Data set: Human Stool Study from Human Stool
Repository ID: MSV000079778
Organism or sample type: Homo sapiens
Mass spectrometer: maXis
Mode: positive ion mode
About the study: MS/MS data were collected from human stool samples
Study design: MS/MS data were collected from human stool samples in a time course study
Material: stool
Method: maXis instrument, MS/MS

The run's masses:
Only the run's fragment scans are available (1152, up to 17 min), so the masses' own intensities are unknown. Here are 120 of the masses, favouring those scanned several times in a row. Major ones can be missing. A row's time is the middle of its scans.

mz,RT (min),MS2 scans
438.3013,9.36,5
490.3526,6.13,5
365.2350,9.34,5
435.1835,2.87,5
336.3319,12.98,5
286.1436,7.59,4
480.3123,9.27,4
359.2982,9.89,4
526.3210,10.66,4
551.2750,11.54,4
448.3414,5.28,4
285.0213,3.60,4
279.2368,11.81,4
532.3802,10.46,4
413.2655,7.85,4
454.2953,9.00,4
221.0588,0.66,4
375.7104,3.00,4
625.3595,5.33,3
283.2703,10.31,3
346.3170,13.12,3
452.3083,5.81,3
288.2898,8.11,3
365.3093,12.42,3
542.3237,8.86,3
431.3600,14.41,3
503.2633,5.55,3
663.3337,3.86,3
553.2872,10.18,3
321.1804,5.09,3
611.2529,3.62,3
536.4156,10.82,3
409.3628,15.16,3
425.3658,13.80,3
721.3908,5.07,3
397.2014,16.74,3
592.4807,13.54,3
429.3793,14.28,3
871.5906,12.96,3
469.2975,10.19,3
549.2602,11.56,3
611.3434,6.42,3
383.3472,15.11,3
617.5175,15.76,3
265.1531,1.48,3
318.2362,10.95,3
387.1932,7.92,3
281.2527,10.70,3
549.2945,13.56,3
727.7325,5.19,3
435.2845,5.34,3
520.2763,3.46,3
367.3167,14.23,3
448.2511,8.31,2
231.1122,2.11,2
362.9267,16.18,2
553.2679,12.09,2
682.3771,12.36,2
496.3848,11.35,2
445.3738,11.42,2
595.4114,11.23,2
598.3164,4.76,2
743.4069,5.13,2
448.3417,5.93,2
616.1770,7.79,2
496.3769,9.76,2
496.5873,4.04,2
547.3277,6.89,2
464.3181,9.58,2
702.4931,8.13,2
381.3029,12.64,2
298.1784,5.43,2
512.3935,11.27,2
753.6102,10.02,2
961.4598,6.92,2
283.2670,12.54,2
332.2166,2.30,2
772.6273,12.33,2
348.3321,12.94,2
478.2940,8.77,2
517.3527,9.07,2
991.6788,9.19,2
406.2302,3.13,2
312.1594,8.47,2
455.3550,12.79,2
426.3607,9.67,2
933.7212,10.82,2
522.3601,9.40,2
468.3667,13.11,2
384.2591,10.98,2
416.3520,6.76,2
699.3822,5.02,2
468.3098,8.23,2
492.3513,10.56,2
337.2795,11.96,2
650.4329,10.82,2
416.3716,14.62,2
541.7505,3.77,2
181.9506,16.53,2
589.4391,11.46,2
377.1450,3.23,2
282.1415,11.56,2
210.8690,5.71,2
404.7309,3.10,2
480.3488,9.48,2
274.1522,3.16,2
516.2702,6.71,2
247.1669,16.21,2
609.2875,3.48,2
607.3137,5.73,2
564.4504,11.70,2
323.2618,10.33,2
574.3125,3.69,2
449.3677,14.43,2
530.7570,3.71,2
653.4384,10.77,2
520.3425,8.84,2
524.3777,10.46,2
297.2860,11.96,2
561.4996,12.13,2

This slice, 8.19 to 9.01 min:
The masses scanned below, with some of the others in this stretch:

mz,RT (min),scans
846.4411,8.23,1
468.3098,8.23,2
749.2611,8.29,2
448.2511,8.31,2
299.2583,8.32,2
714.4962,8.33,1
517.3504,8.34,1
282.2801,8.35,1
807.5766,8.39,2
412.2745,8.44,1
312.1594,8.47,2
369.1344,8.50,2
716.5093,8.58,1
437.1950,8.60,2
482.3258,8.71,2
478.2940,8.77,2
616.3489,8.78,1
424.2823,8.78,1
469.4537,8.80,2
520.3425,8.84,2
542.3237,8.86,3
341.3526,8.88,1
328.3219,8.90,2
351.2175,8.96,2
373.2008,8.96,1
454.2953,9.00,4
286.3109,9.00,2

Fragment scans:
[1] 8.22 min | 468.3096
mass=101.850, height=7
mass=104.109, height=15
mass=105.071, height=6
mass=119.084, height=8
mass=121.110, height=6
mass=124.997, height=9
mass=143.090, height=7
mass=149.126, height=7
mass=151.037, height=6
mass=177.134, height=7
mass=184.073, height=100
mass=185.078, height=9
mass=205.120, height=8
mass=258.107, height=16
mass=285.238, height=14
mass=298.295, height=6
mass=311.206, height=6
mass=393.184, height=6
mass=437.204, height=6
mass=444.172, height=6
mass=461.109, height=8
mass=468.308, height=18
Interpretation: Level 3: LPC 14:0 | C22H46NO7P | [M+H]+. The spectrum gives chain length, not branching or attachment site.
Annotated peaks: 104.109 C5H14NO+ | 105.071 C8H9+ | 119.084 C9H11+ | 184.073 C5H15NO4P+ | 468.308 C22H47NO7P+ (precursor)

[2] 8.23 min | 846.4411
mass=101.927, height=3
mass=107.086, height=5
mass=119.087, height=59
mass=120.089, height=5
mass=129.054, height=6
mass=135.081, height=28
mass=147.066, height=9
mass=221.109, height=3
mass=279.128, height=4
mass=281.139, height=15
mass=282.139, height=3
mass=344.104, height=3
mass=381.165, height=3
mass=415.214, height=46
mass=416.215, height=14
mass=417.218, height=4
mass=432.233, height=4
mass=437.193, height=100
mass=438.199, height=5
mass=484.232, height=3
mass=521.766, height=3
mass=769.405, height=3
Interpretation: Tentative composition C48H64NO12+. Another ion of the same compound would help confirm this.
Annotated peaks: 107.086 C8H11+ | 119.087 C9H11+ | 129.054 C6H9O3+ | 135.081 C9H11O+ | 147.066 C6H11O4+ | 281.139 C15H21O5+ | 415.214 C24H31O6+ | 432.233 C31H30NO+

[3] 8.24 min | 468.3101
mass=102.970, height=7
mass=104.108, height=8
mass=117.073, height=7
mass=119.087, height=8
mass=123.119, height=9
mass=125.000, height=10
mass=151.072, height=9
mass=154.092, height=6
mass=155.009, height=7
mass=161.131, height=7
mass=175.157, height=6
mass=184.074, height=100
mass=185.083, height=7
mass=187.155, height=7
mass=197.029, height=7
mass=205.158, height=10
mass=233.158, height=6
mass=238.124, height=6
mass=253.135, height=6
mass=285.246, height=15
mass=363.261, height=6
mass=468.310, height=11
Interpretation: lysophosphatidylcholine; LPC 14:0; C22H46NO7P; [M+H]+. The spectrum gives chain length, not branching or attachment site.
Annotated peaks: 104.108 C5H14NO+ | 119.087 C9H11+ | 123.119 C9H15+ | 125.000 C2H6O4P+ | 184.074 C5H15NO4P+ | 185.083 C9H13O4+ | 205.158 C14H21O+ | 468.310 C22H47NO7P+ (precursor)

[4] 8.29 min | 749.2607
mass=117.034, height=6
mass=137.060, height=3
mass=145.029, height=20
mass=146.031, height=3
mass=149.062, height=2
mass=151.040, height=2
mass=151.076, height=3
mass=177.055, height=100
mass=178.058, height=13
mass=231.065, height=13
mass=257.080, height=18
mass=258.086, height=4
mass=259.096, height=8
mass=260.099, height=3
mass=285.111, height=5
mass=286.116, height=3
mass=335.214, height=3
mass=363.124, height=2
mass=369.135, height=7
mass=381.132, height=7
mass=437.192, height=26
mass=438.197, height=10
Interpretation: Tentative composition C43H41O12+.
Annotated peaks: 117.034 C8H5O+ | 145.029 C9H5O2+ | 177.055 C10H9O3+ | 231.065 C13H11O4+ | 257.080 C15H13O4+ | 259.096 C15H15O4+ | 285.111 C17H17O4+ | 369.135 C21H21O6+ | 437.192 C33H25O+

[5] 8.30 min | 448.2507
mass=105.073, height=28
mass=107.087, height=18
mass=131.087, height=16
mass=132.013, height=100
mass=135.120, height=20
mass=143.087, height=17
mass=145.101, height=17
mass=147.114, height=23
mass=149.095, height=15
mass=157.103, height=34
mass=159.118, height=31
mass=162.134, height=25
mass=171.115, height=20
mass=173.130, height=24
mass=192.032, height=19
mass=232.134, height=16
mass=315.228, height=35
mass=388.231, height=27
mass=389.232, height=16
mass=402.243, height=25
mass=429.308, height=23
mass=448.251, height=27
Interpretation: Precursor loses CH2O2 to 402.243, C2H4O2 to 388.231. By mass alone: 107.087 C8H11+.

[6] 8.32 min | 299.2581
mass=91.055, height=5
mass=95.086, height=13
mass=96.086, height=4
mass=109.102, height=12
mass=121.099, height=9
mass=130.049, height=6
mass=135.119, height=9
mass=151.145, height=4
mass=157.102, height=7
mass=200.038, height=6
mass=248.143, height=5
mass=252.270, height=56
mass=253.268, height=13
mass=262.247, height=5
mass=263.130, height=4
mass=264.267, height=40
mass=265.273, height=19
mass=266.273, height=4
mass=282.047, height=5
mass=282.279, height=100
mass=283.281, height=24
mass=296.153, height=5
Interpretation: Tentative composition C18H35O3+. A better scan would help confirm this. Some main peaks are unassigned, so the spectrum may be mixed.

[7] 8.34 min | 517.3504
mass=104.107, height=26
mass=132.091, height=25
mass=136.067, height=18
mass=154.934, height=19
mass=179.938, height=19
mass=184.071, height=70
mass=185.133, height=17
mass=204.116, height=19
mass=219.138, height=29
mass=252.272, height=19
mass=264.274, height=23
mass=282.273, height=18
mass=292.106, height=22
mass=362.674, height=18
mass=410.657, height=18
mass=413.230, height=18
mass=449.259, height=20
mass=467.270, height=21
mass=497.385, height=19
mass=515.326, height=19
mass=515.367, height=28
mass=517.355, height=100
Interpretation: By mass alone: 104.107 C5H14NO+. Often a marker: 104.107 (choline); isomers are possible.

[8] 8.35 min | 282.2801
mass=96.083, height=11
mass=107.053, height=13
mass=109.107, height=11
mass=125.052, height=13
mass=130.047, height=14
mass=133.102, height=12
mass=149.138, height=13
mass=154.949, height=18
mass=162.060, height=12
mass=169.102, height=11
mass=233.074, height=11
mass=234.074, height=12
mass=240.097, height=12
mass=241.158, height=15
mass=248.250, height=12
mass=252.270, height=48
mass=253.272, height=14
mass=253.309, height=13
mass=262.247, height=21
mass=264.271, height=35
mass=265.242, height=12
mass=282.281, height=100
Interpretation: Tentative composition C18H36NO+. Some main peaks are unassigned, so the spectrum may be mixed.

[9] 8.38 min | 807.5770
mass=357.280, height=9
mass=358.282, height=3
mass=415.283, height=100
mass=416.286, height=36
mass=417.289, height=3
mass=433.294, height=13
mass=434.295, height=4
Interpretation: Composition C48H80NaO8+; not identified further. Class: Steroids and steroid derivatives.

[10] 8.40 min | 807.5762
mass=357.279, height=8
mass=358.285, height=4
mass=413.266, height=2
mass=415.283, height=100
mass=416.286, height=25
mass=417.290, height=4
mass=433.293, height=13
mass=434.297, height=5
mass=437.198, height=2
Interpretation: Composition C48H80NaO8+; not identified further. Class: Steroids and steroid derivatives.

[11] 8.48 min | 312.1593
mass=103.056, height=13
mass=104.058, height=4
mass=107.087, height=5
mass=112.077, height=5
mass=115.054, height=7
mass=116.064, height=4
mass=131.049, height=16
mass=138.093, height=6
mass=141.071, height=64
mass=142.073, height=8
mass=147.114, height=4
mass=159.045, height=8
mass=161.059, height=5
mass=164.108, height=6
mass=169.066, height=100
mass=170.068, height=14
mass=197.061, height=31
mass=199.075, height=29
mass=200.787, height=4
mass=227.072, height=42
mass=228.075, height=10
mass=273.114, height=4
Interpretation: Composition C19H22NO3+; not identified further. Class: Benzodioxoles.
Annotated peaks: 103.056 C8H7+ | 107.087 C8H11+ | 112.077 C6H10NO+ | 115.054 C9H7+ (C10H15NO3 lost) | 131.049 C9H7O+ (C10H15NO2 lost) | 138.093 C8H12NO+ (C11H10O2 lost) | 141.071 C11H9+ (C8H13NO3 lost) | 159.045 C10H7O2+ (C9H15NO lost) | 161.059 C10H9O2+ (C9H13NO lost) | 164.108 C10H14NO+ (C9H8O2 lost) | 169.066 C12H9O+ (C7H13NO2 lost) | 197.061 C13H9O2+ (C6H13NO lost) | 199.075 C13H11O2+ (C6H11NO lost) | 227.072 C14H11O3+ (C5H11N lost)

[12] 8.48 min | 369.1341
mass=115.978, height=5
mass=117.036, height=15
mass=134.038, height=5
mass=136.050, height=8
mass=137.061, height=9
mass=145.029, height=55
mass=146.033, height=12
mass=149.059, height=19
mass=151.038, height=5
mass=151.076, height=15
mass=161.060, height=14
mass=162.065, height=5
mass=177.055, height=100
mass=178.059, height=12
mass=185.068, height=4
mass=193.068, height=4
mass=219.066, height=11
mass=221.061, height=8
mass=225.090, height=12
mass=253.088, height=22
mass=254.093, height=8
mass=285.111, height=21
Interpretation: Tentative: curcumin (C21H20O6, [M+H]+), Oc1ccc(C=CC(=O)CC(=O)C=Cc2ccc(O)c(OC)c2)cc1OC, or a close isomer. The isomer COc1cc(C=CC(=O)C=C(O)C=Cc2ccc(O)c(OC)c2)ccc1O fits about as well. Class: Phenylpropanoids and polyketides / Diarylheptanoids.
Annotated peaks: 117.036 C8H5O+ | 137.061 C8H9O2+ | 145.029 C9H5O2+ | 149.059 C9H9O2+ | 151.038 C8H7O3+ | 151.076 C9H11O2+ | 161.060 C10H9O2+ | 177.055 C10H9O3+ (C11H12O3 lost) | 219.066 C12H11O4+ (C9H10O2 lost) | 221.061 C15H9O2+ (C6H12O4 lost) | 225.090 C15H13O2+ (C6H8O4 lost) | 253.088 C16H13O3+ (C5H8O3 lost) | 285.111 C17H17O4+ (C4H4O2 lost)

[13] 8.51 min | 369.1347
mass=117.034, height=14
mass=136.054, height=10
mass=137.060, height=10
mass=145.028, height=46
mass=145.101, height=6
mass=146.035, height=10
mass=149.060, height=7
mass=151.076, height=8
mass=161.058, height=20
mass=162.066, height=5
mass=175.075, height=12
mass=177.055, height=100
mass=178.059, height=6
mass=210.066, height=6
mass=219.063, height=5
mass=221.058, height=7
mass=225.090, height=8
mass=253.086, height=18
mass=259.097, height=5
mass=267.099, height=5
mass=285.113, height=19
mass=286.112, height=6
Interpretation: Formula C21H20O6, ion [M+H]+. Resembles curcumin (COc1cc(C=CC(=O)CC(=O)C=Cc2ccc(O)c(OC)c2)ccc1O) but not peak for peak; possibly an isomer. The spectrum does not separate it from COc1cc(C=CC(=O)C=C(O)C=Cc2ccc(O)c(OC)c2)ccc1O. Class: Phenylpropanoids and polyketides > Diarylheptanoids.
Annotated peaks: 117.034 C8H5O+ | 137.060 C8H9O2+ | 145.028 C9H5O2+ | 149.060 C9H9O2+ | 151.076 C9H11O2+ | 175.075 C11H11O2+ (C10H10O4 lost) | 177.055 C10H9O3+ (C11H12O3 lost) | 221.058 C15H9O2+ (C6H12O4 lost) | 225.090 C15H13O2+ (C6H8O4 lost) | 253.086 C16H13O3+ (C5H8O3 lost) | 259.097 C15H15O4+ (C6H6O2 lost) | 285.113 C17H17O4+ (C4H4O2 lost)

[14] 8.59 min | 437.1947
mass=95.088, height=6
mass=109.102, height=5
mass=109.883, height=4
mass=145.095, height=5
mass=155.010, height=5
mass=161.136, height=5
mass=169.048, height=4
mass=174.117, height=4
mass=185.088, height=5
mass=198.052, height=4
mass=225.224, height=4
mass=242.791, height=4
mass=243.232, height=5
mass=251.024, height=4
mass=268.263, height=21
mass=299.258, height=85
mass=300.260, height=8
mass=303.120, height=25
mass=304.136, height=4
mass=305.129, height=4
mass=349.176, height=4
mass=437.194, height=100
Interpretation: Tentative composition C24H30NaO6+. A better scan would help confirm this.

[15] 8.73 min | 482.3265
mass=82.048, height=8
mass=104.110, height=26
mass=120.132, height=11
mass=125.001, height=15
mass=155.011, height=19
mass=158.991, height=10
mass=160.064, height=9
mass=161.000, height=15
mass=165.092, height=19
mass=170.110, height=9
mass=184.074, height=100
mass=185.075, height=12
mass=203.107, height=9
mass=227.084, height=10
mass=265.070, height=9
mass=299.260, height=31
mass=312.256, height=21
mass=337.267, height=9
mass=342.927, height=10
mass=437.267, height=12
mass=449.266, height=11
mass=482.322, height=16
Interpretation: Precursor loses C2H7N to 437.267. Formula candidates: C23H49NO7P+, score 0.19.

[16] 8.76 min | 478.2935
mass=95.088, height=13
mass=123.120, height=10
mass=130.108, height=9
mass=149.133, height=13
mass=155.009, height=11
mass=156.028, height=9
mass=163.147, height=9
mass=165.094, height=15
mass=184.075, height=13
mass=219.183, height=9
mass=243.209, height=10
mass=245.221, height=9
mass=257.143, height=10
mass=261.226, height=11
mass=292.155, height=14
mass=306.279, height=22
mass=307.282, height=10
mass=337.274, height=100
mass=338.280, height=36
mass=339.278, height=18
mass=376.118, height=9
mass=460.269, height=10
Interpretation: Composition C23H45NO7P+; not identified further. Class: Glycerophospholipids.
Annotated peaks: 95.088 C7H11+ | 149.133 C11H17+ | 163.147 C12H19+ | 243.209 C18H27+ | 306.279 C20H36NO+ (C3H9O6P lost) | 337.274 C21H37O3+ (C2H8NO4P lost)

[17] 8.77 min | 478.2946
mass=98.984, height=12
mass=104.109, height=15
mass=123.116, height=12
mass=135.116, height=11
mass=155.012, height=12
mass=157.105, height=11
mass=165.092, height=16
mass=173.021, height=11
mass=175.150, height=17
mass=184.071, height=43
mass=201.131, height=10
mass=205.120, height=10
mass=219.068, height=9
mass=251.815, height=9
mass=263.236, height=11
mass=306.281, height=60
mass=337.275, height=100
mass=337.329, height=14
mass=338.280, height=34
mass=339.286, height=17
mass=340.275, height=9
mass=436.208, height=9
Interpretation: Tentative composition C23H45NO7P+. Class: Glycerophospholipids.
Annotated peaks: 98.984 H4O4P+ | 104.109 C5H14NO+ | 123.116 C9H15+ | 135.116 C10H15+ | 165.092 C10H13O2+ | 173.021 C3H10O6P+ | 175.150 C13H19+ | 263.236 C18H31O+ | 306.281 C20H36NO+ (C3H9O6P lost) | 337.275 C21H37O3+ (C2H8NO4P lost)

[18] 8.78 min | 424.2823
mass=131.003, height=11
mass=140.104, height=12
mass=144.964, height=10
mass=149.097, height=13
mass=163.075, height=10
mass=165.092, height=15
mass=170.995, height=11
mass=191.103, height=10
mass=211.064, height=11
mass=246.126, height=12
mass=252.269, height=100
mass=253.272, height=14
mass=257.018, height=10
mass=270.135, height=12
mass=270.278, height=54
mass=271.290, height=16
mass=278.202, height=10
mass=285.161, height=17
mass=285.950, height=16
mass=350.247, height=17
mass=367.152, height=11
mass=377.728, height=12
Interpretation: Formula candidates: C22H38N3O5+, score 0.08.

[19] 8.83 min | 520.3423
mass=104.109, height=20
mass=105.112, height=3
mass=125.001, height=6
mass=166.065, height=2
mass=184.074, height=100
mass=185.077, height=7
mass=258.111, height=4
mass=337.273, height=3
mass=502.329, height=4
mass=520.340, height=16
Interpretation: [M+H]+ of LPC 18:2, C26H50NO7P (rule-based lipid annotation).
Annotated peaks: 104.109 C5H14NO+ | 125.001 C2H6O4P+ | 520.340 C26H51NO7P+ (precursor)

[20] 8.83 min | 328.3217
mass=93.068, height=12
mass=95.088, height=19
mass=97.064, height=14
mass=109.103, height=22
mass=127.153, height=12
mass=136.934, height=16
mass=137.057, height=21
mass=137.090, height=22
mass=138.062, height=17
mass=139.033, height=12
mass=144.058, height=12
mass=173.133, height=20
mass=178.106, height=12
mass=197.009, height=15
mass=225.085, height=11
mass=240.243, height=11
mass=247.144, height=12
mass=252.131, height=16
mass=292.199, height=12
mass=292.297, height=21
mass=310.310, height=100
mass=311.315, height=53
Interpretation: Composition C20H42NO2+; not identified further. Some main peaks are unassigned, so the spectrum may be mixed.

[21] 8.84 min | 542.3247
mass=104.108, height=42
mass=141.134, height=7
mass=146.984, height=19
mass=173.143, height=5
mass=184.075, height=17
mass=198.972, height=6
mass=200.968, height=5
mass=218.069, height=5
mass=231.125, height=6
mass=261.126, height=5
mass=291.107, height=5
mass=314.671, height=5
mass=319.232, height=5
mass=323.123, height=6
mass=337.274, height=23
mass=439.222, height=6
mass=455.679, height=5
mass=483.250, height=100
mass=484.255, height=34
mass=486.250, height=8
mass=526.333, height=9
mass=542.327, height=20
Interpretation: Appears at about the same time as scan 19, and the two masses fit one molecule, C26H50NO7P, as [M+H]+ there and [M+Na]+ here. Likely the lipid LPC 18:2 (C26H50NO7P, [M+Na]+). Another ion of the same compound would help confirm this.
Annotated peaks: 104.108 C5H14NO+ | 323.123 C11H25NaO7P+ | 439.222 C21H37NaO6P+ (C5H13NO lost) | 483.250 C23H41NaO7P+ (C3H9N lost) | 542.327 C26H50NNaO7P+ (precursor)

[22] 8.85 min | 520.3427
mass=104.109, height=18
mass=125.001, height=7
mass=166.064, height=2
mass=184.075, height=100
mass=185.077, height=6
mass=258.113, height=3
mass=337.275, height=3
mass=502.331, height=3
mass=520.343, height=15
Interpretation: lysophosphatidylcholine; LPC 18:2; C26H50NO7P; [M+H]+. The chain is known only by its carbons and double bonds.
Annotated peaks: 104.109 C5H14NO+ | 125.001 C2H6O4P+ | 520.343 C26H51NO7P+ (precursor)

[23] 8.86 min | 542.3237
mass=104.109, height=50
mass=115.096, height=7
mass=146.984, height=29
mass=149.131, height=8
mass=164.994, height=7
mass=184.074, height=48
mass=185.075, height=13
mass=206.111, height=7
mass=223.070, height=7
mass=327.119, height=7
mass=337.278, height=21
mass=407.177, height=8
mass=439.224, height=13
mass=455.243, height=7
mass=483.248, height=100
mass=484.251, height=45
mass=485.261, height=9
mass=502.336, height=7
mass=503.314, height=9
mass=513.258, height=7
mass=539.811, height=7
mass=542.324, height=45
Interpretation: Appears at about the same time as scan 19, and the two masses fit one molecule, C26H50NO7P, as [M+H]+ there and [M+Na]+ here. Likely the lipid LPC 18:2 (C26H50NO7P, [M+Na]+).
Annotated peaks: 104.109 C5H14NO+ | 439.224 C21H37NaO6P+ (C5H13NO lost) | 483.248 C23H41NaO7P+ (C3H9N lost) | 485.261 C23H43NaO7P+ (C3H7N lost) | 502.336 C26H49NO6P+ (HNaO lost) | 542.324 C26H50NNaO7P+ (precursor)

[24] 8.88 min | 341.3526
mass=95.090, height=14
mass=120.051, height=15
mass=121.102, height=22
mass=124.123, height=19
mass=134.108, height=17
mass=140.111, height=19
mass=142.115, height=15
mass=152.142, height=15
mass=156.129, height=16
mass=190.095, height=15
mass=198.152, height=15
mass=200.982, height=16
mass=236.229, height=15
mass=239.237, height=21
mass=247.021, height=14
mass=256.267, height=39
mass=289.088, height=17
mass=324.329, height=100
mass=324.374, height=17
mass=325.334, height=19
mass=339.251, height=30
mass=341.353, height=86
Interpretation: Precursor loses NH3 to 324.329. Formula candidates: C21H45N2O+, score 0.62. If right, neutral C21H44N2O, [M+H]+. Under C21H45N2O+: peaks explained: 324.329 C21H42NO+, 256.267 C16H34NO+, 239.237 C16H31O+, 121.102 C9H13+.

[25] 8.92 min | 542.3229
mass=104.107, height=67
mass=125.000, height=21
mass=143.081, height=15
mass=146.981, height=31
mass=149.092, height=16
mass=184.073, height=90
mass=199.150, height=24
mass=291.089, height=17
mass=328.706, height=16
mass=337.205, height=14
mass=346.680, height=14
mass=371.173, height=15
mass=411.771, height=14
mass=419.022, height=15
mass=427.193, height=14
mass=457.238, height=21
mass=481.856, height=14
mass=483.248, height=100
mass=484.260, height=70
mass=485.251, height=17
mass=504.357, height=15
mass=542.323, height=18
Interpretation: Comes out with scan 19, and together they fit one molecule, C26H50NO7P, as [M+H]+ there and [M+Na]+ here. So this ion is probably C26H50NNaO7P+.
Annotated peaks: 104.107 C5H14NO+ | 146.981 C2H5NaO4P+ | 199.150 C15H19+ | 427.193 C19H33NaO7P+ (C7H17N lost) | 457.238 C21H39NaO7P+ (C5H11N lost) | 483.248 C23H41NaO7P+ (C3H9N lost) | 542.323 C26H50NNaO7P+ (precursor)

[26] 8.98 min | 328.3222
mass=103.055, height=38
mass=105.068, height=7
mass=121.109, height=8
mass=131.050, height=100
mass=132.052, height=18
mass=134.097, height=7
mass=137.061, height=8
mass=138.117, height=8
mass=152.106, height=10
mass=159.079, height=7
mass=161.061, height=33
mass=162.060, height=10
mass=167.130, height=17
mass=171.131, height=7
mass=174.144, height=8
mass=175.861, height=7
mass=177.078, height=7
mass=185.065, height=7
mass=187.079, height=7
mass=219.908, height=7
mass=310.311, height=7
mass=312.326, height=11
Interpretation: Tentative composition C20H42NO2+.

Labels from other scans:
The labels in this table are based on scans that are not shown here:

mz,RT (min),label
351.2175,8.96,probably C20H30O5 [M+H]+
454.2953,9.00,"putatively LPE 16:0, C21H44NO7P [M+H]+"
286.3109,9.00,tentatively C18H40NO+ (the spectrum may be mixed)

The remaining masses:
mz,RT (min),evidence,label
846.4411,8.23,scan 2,tentatively C48H64NO12+
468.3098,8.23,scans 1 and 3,"LPC 14:0, C22H46NO7P [M+H]+"
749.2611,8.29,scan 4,tentatively C43H41O12+
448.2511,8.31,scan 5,not assigned
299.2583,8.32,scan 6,tentatively C18H35O3+ (the spectrum may be mixed)
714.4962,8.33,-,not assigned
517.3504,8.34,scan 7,not assigned
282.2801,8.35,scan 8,tentatively C18H36NO+ (the spectrum may be mixed)
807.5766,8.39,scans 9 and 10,C48H80NaO8+
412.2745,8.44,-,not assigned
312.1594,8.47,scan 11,C19H22NO3+
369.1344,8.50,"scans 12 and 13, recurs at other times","tentatively curcumin or an isomer, C21H20O6 [M+H]+ (perhaps background, or a peak's tail)"
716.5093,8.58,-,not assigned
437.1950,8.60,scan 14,tentatively C24H30NaO6+
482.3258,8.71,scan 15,not assigned
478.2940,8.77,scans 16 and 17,C23H45NO7P+
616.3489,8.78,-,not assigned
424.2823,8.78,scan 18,not assigned
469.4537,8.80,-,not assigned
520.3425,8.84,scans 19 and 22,"LPC 18:2, C26H50NO7P [M+H]+"
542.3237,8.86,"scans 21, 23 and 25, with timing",probably [M+Na]+ of the molecule that gives 520.3425 (LPC 18:2)
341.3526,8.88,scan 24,not assigned
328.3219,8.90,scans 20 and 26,probably C20H42NO2+ (the spectrum may be mixed)
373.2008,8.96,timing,probably [M+Na]+ of the molecule that gives 351.2175 (C20H30O5)

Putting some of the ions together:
- At 8.84 min, 2 masses probably come from one molecule, LPC 18:2 (C26H50NO7P): 520.3425 [M+H]+ and 542.3237 [M+Na]+.
- At 8.96 min, 2 masses probably come from one molecule, C20H30O5: 351.2175 [M+H]+ and 373.2008 [M+Na]+.